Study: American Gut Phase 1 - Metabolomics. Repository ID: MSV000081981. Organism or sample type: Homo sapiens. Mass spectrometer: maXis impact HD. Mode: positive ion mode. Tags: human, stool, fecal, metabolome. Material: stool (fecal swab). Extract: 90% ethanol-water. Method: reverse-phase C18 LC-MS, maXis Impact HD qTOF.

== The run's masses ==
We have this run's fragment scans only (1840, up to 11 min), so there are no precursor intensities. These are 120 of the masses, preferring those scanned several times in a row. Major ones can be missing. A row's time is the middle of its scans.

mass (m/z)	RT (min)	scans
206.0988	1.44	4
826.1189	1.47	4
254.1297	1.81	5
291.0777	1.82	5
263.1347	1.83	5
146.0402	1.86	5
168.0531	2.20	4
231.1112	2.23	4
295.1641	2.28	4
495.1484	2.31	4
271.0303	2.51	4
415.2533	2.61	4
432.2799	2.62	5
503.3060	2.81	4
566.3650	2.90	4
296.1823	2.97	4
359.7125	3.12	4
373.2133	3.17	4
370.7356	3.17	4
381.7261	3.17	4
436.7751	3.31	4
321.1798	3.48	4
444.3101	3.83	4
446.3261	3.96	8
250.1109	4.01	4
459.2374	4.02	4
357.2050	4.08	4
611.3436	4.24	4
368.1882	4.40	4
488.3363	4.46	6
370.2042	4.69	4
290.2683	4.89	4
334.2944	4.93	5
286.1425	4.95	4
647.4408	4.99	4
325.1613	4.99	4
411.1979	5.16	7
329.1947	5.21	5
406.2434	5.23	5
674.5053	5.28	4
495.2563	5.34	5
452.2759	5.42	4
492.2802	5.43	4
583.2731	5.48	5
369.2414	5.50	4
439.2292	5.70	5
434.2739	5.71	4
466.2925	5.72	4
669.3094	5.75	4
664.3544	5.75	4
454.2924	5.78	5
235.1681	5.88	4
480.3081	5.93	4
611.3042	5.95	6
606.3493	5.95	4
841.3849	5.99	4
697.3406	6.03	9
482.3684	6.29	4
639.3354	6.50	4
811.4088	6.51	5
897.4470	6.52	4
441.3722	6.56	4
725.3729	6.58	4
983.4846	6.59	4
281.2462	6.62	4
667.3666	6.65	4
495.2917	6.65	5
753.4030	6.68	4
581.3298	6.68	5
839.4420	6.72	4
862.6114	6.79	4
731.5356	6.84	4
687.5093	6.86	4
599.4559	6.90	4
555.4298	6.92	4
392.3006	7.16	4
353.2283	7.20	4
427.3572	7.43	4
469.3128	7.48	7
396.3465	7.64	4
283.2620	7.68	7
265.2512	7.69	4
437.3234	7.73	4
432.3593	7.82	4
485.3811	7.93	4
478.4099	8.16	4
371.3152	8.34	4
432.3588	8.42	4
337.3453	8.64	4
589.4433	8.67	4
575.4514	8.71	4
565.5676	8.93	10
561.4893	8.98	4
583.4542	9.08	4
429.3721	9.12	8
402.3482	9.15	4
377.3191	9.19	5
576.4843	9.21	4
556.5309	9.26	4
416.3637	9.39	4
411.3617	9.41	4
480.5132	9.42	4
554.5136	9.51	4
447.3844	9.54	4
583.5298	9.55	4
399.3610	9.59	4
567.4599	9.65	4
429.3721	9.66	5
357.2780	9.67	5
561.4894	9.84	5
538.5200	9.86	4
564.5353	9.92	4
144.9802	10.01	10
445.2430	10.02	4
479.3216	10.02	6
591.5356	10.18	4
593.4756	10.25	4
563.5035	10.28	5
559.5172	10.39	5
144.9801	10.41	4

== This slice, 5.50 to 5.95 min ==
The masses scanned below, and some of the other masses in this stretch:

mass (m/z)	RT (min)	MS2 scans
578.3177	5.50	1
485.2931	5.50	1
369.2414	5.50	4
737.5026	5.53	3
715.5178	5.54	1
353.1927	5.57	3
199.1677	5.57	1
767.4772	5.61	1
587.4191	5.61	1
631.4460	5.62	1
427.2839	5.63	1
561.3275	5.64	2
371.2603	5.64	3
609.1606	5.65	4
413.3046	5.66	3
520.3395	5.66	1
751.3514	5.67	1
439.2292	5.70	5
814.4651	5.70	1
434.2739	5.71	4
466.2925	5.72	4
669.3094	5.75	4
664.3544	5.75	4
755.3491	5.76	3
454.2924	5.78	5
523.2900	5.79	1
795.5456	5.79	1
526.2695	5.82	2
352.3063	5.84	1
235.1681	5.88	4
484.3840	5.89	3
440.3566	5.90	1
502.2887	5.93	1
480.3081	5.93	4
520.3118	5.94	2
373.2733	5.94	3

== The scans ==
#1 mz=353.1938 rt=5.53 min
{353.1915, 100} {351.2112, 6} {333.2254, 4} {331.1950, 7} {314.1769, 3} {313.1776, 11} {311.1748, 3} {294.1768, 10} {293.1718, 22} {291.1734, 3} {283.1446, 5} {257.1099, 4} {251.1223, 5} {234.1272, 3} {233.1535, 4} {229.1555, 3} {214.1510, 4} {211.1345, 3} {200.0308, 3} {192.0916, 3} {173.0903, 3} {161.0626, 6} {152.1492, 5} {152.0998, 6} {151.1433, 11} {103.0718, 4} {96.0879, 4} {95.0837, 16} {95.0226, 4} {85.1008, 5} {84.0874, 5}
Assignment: Tentative composition C17H30NaO6+.

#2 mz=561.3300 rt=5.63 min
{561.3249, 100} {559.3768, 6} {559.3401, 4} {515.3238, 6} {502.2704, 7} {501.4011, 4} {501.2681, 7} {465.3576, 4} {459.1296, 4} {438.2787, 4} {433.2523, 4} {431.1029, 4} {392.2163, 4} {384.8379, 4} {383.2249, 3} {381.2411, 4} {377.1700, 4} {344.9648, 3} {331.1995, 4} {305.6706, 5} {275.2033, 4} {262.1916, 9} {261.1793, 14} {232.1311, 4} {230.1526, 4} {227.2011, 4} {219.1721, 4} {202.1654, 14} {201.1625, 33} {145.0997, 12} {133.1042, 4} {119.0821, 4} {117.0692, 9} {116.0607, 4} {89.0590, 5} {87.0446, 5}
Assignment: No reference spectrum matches. Ranked ion formulas (unconfirmed): C34H45N2O5+, score 0.12. Low-mass fragments fit 145.0997 C11H13+, 117.0692 C9H9+, 89.0590 C4H9O2+. Often a marker: 89.0590 (polyethylene glycol unit); isomers are possible.

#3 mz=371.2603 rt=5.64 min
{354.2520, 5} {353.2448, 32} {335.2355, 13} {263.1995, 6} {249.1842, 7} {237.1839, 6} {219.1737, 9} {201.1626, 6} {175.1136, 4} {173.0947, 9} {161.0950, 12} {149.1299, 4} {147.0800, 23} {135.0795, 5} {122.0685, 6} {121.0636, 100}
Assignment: Tentatively 3-Oxochola-1,4-dien-24-oic Acid, CC(CCC(=O)O)C1CCC2C3CCC4=CC(=O)C=CC4(C)C3CCC12C (C24H34O3, [M+H]+). Estimated probability 0.61. Likely class: Steroids and steroid derivatives.
Candidates for C24H34O3 [M+H]+, with the chance of each: 3-Oxochola-1,4-dien-24-oic Acid, CC(CCC(=O)O)C1CCC2C3CCC4=CC(=O)C=CC4(C)C3CCC12C, p=0.61; none of these, p=0.39
Annotated peaks: 121.0636 C8H9O+; 135.0795 C9H11O+; 147.0800 C10H11O+; 161.0950 C11H13O+; 173.0947 C12H13O+; 201.1626 C15H21+; 219.1737 C15H23O+; 237.1839 C15H25O2+; 249.1842 C16H25O2+; 263.1995 C17H27O2+; 335.2355 C24H31O+ (2 H2O lost); 353.2448 C24H33O2+ (H2O lost)

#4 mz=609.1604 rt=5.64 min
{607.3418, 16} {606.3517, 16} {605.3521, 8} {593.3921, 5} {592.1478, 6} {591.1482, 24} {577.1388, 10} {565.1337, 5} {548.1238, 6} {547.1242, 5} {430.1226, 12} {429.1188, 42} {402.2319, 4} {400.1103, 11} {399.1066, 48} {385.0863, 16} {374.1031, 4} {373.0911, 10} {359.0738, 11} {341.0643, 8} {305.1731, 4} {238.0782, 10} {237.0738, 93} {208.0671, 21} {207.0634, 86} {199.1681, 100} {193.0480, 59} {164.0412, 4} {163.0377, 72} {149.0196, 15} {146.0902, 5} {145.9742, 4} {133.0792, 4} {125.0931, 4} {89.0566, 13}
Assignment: C31H29O13+; most likely C31H28O13 as [M+H]+. No structure assigned. Estimated probability 0.93.
Annotated peaks: 163.0377 C9H7O3+; 193.0480 C10H9O4+; 207.0634 C11H11O4+; 237.0738 C12H13O5+; 341.0643 C18H13O7+; 359.0738 C18H15O8+; 373.0911 C19H17O8+; 385.0863 C20H17O8+; 399.1066 C21H19O8+; 591.1482 C31H27O12+ (H2O lost)

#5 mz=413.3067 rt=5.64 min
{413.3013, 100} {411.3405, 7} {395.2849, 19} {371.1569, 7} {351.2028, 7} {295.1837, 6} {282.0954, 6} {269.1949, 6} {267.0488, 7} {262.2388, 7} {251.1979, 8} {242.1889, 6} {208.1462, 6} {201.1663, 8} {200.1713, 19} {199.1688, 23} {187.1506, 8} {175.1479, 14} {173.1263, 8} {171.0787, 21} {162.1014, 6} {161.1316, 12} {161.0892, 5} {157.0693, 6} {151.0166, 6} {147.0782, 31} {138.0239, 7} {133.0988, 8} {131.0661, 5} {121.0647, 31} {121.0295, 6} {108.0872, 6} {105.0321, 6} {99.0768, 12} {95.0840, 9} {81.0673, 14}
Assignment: Tentative composition C27H41O3+. This scan alone may not settle the call.

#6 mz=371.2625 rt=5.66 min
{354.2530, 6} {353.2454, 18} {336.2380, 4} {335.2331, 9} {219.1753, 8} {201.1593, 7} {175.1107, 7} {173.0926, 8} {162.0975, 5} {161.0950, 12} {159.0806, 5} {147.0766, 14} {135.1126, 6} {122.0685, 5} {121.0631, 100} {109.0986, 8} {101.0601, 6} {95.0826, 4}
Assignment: Tentative composition C21H39O3S+. Another ion of the same compound would help confirm this. Estimated probability 0.68.
Annotated peaks: 121.0631 C8H9O+; 161.0950 C11H13O+; 175.1107 C12H15O+; 219.1753 C12H27OS+

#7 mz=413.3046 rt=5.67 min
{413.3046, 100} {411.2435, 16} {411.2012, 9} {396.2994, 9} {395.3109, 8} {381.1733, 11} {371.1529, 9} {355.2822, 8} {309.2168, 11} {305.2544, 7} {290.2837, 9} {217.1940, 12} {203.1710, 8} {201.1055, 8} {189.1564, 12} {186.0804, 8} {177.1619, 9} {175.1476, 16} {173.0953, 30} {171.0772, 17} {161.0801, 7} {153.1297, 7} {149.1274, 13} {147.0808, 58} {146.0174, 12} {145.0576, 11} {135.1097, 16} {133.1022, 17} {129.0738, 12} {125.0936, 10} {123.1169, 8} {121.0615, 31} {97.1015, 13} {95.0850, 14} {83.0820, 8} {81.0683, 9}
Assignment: Tentative composition C27H41O3+.

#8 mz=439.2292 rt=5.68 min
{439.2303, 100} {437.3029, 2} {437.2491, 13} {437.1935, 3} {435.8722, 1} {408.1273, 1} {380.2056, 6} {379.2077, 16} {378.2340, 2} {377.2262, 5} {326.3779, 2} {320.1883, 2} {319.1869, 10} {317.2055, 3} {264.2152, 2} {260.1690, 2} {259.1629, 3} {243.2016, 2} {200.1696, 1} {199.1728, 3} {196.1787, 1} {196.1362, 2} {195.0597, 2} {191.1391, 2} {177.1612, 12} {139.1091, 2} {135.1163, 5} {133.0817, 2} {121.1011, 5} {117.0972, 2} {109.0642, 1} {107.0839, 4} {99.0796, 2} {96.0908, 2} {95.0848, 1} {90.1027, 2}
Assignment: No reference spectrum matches. No confident formula. Neutral losses: C6H12O6 to 259.1629. Low-mass fragments fit 135.1163 C10H15+, 121.1011 C9H13+, 109.0642 C7H9O+, 107.0839 C8H11+, 95.0848 C7H11+, 90.1027 C3H12N3+.

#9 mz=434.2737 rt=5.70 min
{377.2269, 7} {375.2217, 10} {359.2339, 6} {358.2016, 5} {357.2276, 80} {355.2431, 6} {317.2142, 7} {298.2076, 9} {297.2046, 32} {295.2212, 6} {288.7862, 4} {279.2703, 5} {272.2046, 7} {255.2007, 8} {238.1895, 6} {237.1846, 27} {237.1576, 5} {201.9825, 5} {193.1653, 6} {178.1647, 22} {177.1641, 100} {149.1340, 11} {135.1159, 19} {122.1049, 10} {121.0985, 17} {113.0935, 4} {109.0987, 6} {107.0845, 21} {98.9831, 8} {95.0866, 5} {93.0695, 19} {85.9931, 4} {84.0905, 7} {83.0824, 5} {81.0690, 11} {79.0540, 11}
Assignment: Composition C21H40NO8+; not identified further. This scan alone may not settle the call.

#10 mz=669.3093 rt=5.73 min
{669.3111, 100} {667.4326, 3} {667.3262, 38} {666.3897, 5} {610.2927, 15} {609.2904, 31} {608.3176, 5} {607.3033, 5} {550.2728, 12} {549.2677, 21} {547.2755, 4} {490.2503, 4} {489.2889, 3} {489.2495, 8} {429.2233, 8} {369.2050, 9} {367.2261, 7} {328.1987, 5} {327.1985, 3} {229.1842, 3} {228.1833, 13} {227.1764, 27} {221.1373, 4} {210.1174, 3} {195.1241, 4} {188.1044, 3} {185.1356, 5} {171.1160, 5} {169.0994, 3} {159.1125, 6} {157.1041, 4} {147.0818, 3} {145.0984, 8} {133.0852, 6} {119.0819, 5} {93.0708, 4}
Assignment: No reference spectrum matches. No confident formula. Low-mass fragments fit 171.1160 C13H15+, 169.0994 C13H13+, 133.0852 C6H13O3+. Often a marker: 133.0852 (polyethylene glycol unit); isomers are possible.

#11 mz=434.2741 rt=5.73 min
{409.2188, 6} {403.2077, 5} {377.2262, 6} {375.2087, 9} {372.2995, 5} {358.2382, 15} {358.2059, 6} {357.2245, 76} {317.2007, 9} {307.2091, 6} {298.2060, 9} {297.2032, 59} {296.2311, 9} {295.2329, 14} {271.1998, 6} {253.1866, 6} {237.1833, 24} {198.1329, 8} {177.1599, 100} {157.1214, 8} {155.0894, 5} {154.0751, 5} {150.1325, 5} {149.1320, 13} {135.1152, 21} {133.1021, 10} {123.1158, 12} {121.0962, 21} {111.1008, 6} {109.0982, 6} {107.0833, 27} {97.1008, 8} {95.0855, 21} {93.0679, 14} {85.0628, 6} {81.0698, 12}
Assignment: C21H40NO8+; most likely C21H36O8 as [M+NH4]+. No structure assigned. Estimated probability 0.94.
Candidates for C21H36O8 [M+NH4]+, with the chance of each: [7-acetyloxy-4,4-bis(3-acetyloxypropyl)heptyl] acetate, CC(=O)OCCCC(CCCOC(C)=O)(CCCOC(C)=O)CCCOC(C)=O, p=0.07; [(2S,3S,4R)-2,3,4-triacetyloxytridecyl] acetate, CCCCCCCCCC(OC(C)=O)C(OC(C)=O)C(COC(C)=O)OC(C)=O, p=0.05; none of these, p=0.88
Annotated peaks: 81.0698 C6H9+; 95.0855 C7H11+; 97.1008 C7H13+; 123.1158 C9H15+; 135.1152 C10H15+; 149.1320 C11H17+; 157.1214 C9H17O2+; 237.1833 C15H25O2+; 297.2032 C17H29O4+; 307.2091 C15H31O6+; 357.2245 C19H33O6+ (C2H7NO2 lost)

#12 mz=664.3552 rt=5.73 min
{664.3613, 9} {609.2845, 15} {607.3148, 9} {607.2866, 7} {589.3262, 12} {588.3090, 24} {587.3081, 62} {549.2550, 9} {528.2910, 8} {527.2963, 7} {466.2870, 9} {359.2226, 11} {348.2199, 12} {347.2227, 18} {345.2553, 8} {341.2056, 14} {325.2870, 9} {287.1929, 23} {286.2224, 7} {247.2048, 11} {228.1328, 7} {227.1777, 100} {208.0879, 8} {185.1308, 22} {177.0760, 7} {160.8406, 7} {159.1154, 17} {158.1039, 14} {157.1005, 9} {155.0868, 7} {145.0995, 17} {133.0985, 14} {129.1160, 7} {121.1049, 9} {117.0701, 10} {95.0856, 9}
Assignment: Tentative composition C31H54NO14+. Another ion of the same compound would help confirm this. Estimated probability 0.78.
Annotated peaks: 95.0856 C7H11+; 145.0995 C11H13+; 157.1005 C12H13+; 159.1154 C12H15+; 185.1308 C14H17+; 227.1777 C17H23+; 247.2048 C17H27O+; 325.2870 C24H37+; 345.2553 C26H33+; 347.2227 C24H29NO+•; 359.2226 C25H29NO+•; 528.2910 C30H42NO7+

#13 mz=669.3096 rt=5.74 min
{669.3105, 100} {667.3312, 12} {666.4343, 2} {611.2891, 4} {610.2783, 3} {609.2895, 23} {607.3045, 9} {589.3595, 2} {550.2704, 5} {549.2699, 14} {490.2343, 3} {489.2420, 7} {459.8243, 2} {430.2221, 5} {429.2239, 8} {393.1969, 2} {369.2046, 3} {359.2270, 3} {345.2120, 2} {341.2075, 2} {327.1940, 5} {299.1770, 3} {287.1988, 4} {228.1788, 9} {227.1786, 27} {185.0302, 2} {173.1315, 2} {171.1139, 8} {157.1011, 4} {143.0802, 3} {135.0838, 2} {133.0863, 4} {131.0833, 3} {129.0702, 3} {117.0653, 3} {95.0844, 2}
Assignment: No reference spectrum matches. No confident formula. Neutral losses: C6H12O6 to 489.2420. Low-mass fragments fit 173.1315 C13H17+, 143.0802 C6H11N2O2+, 95.0844 C7H11+.

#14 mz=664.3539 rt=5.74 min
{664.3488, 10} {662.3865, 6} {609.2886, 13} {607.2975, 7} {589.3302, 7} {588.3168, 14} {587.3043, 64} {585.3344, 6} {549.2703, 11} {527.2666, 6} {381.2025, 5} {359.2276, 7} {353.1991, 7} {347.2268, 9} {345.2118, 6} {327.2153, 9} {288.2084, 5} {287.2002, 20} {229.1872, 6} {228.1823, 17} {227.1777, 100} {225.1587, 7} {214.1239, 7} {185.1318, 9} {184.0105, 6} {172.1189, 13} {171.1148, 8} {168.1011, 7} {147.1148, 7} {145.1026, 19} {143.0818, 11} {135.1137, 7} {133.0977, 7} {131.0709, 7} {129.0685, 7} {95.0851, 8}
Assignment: Tentative composition C31H54NO14+. Another ion of the same compound would help confirm this. Estimated probability 0.79.
Annotated peaks: 95.0851 C7H11+; 129.0685 C10H9+; 147.1148 C11H15+; 168.1011 C9H14NO2+; 171.1148 C13H15+; 185.1318 C14H17+; 227.1777 C17H23+; 327.2153 C18H31O5+; 527.2666 C23H43O13+; 549.2703 C25H43NO12+•; 587.3043 C29H47O12+ (C2H7NO2 lost); 588.3168 C25H50NO14+ (C6H4 lost); 664.3488 C31H54NO14+ (precursor)

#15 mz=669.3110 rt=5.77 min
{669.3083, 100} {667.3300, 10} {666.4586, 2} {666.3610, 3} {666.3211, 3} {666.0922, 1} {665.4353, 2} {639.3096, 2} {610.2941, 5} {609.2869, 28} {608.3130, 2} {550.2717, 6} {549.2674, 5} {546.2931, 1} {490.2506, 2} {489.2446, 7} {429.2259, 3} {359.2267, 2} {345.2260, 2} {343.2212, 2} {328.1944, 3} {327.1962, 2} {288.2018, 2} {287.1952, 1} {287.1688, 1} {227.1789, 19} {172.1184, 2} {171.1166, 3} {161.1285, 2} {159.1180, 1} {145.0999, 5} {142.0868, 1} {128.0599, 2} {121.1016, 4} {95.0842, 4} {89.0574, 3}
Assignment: Tentative composition C31H50NaO14+. This scan alone may not settle the call. Estimated probability 0.90.
Annotated peaks: 95.0842 C7H11+; 145.0999 C11H13+; 227.1789 C17H23+; 287.1952 C17H28NaO2+; 343.2212 C20H32NaO3+; 345.2260 C18H33O6+; 489.2446 C25H38NaO8+; 549.2674 C29H41O10+; 669.3083 C31H50NaO14+ (precursor)

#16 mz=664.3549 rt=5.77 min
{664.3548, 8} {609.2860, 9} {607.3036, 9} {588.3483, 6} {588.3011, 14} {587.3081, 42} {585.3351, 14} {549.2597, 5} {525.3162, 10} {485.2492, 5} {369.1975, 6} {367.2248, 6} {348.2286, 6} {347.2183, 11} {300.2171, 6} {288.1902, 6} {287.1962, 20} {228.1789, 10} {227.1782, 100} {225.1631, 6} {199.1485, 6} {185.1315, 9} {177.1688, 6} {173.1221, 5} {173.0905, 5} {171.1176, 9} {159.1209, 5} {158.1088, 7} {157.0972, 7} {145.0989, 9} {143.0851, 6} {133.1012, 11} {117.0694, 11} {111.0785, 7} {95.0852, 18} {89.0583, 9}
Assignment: Tentative composition C31H54NO14+. Another ion of the same compound would help confirm this. Estimated probability 0.78.
Annotated peaks: 89.0583 C4H9O2+; 95.0852 C7H11+; 117.0694 C9H9+; 143.0851 C11H11+; 185.1315 C14H17+; 225.1631 C17H21+; 227.1782 C17H23+; 347.2183 C21H31O4+; 348.2286 C24H30NO+; 485.2492 C28H37O7+; 664.3548 C31H54NO14+ (precursor)

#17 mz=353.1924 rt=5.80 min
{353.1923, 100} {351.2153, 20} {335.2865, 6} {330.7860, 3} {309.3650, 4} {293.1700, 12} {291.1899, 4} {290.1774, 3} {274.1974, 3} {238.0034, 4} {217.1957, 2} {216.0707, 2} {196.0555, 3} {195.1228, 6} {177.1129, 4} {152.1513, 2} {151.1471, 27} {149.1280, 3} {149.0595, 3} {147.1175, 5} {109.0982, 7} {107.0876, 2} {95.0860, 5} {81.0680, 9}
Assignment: Tentative composition C17H30NaO6+. This scan alone may not settle the call.

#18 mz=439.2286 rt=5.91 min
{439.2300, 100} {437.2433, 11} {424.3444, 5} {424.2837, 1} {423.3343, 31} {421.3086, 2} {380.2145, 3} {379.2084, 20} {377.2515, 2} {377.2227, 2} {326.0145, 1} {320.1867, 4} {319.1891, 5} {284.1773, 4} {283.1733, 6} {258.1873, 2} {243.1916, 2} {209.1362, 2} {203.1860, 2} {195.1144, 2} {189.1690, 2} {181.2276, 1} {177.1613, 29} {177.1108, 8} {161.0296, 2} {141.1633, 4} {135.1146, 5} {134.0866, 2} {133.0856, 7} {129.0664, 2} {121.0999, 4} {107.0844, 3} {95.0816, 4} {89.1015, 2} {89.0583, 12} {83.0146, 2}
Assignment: Appears at about the same time as scan 11, and the two masses fit one molecule, C21H36O8, as [M+NH4]+ there and [M+Na]+ here. Without that clue: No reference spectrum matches. No confident formula. Low-mass fragments fit 141.1633 C10H21+, 133.0856 C6H13O3+, 121.0999 C9H13+, 107.0844 C8H11+, 89.0583 C4H9O2+. Often a marker: 133.0856 (polyethylene glycol unit), 89.0583 (polyethylene glycol unit); isomers are possible.

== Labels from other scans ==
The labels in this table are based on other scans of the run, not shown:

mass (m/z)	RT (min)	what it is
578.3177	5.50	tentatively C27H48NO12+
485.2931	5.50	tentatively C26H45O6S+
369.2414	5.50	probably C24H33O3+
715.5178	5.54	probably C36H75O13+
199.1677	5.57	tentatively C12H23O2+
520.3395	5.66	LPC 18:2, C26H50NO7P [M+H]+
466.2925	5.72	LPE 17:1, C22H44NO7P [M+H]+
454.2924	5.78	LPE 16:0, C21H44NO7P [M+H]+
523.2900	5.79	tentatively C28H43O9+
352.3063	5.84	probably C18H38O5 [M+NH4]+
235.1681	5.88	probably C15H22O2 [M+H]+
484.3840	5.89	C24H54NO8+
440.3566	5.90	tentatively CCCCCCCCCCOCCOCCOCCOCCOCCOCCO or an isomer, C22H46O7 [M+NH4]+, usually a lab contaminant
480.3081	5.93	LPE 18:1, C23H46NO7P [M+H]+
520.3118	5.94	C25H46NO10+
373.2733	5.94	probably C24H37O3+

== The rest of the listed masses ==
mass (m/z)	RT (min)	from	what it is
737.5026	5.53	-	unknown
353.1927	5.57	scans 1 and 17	tentatively C17H30NaO6+
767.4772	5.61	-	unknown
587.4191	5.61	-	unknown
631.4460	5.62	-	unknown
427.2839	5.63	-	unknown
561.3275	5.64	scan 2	unknown
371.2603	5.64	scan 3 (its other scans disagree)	tentatively 3-Oxochola-1,4-dien-24-oic Acid, C24H34O3 [M+H]+
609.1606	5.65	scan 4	probably C31H28O13 [M+H]+
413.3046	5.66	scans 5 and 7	tentatively C27H41O3+
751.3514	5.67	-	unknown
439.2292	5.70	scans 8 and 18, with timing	probably [M+Na]+ of the molecule that gives 434.2739 (C21H36O8)
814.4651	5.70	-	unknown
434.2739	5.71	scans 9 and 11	probably C21H36O8 [M+NH4]+
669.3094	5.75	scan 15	tentatively C31H50NaO14+
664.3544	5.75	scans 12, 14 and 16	tentatively C31H54NO14+
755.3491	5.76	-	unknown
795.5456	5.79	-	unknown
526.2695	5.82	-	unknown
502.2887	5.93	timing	probably [M+Na]+ of the molecule that gives 480.3081 (LPE 18:1)

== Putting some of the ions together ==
- At 5.71 min, 2 masses probably come from one molecule, C21H36O8: 434.2739 [M+NH4]+ and 439.2292 [M+Na]+.
- At 5.93 min, 2 masses probably come from one molecule, LPE 18:1 (C23H46NO7P): 480.3081 [M+H]+ and 502.2887 [M+Na]+.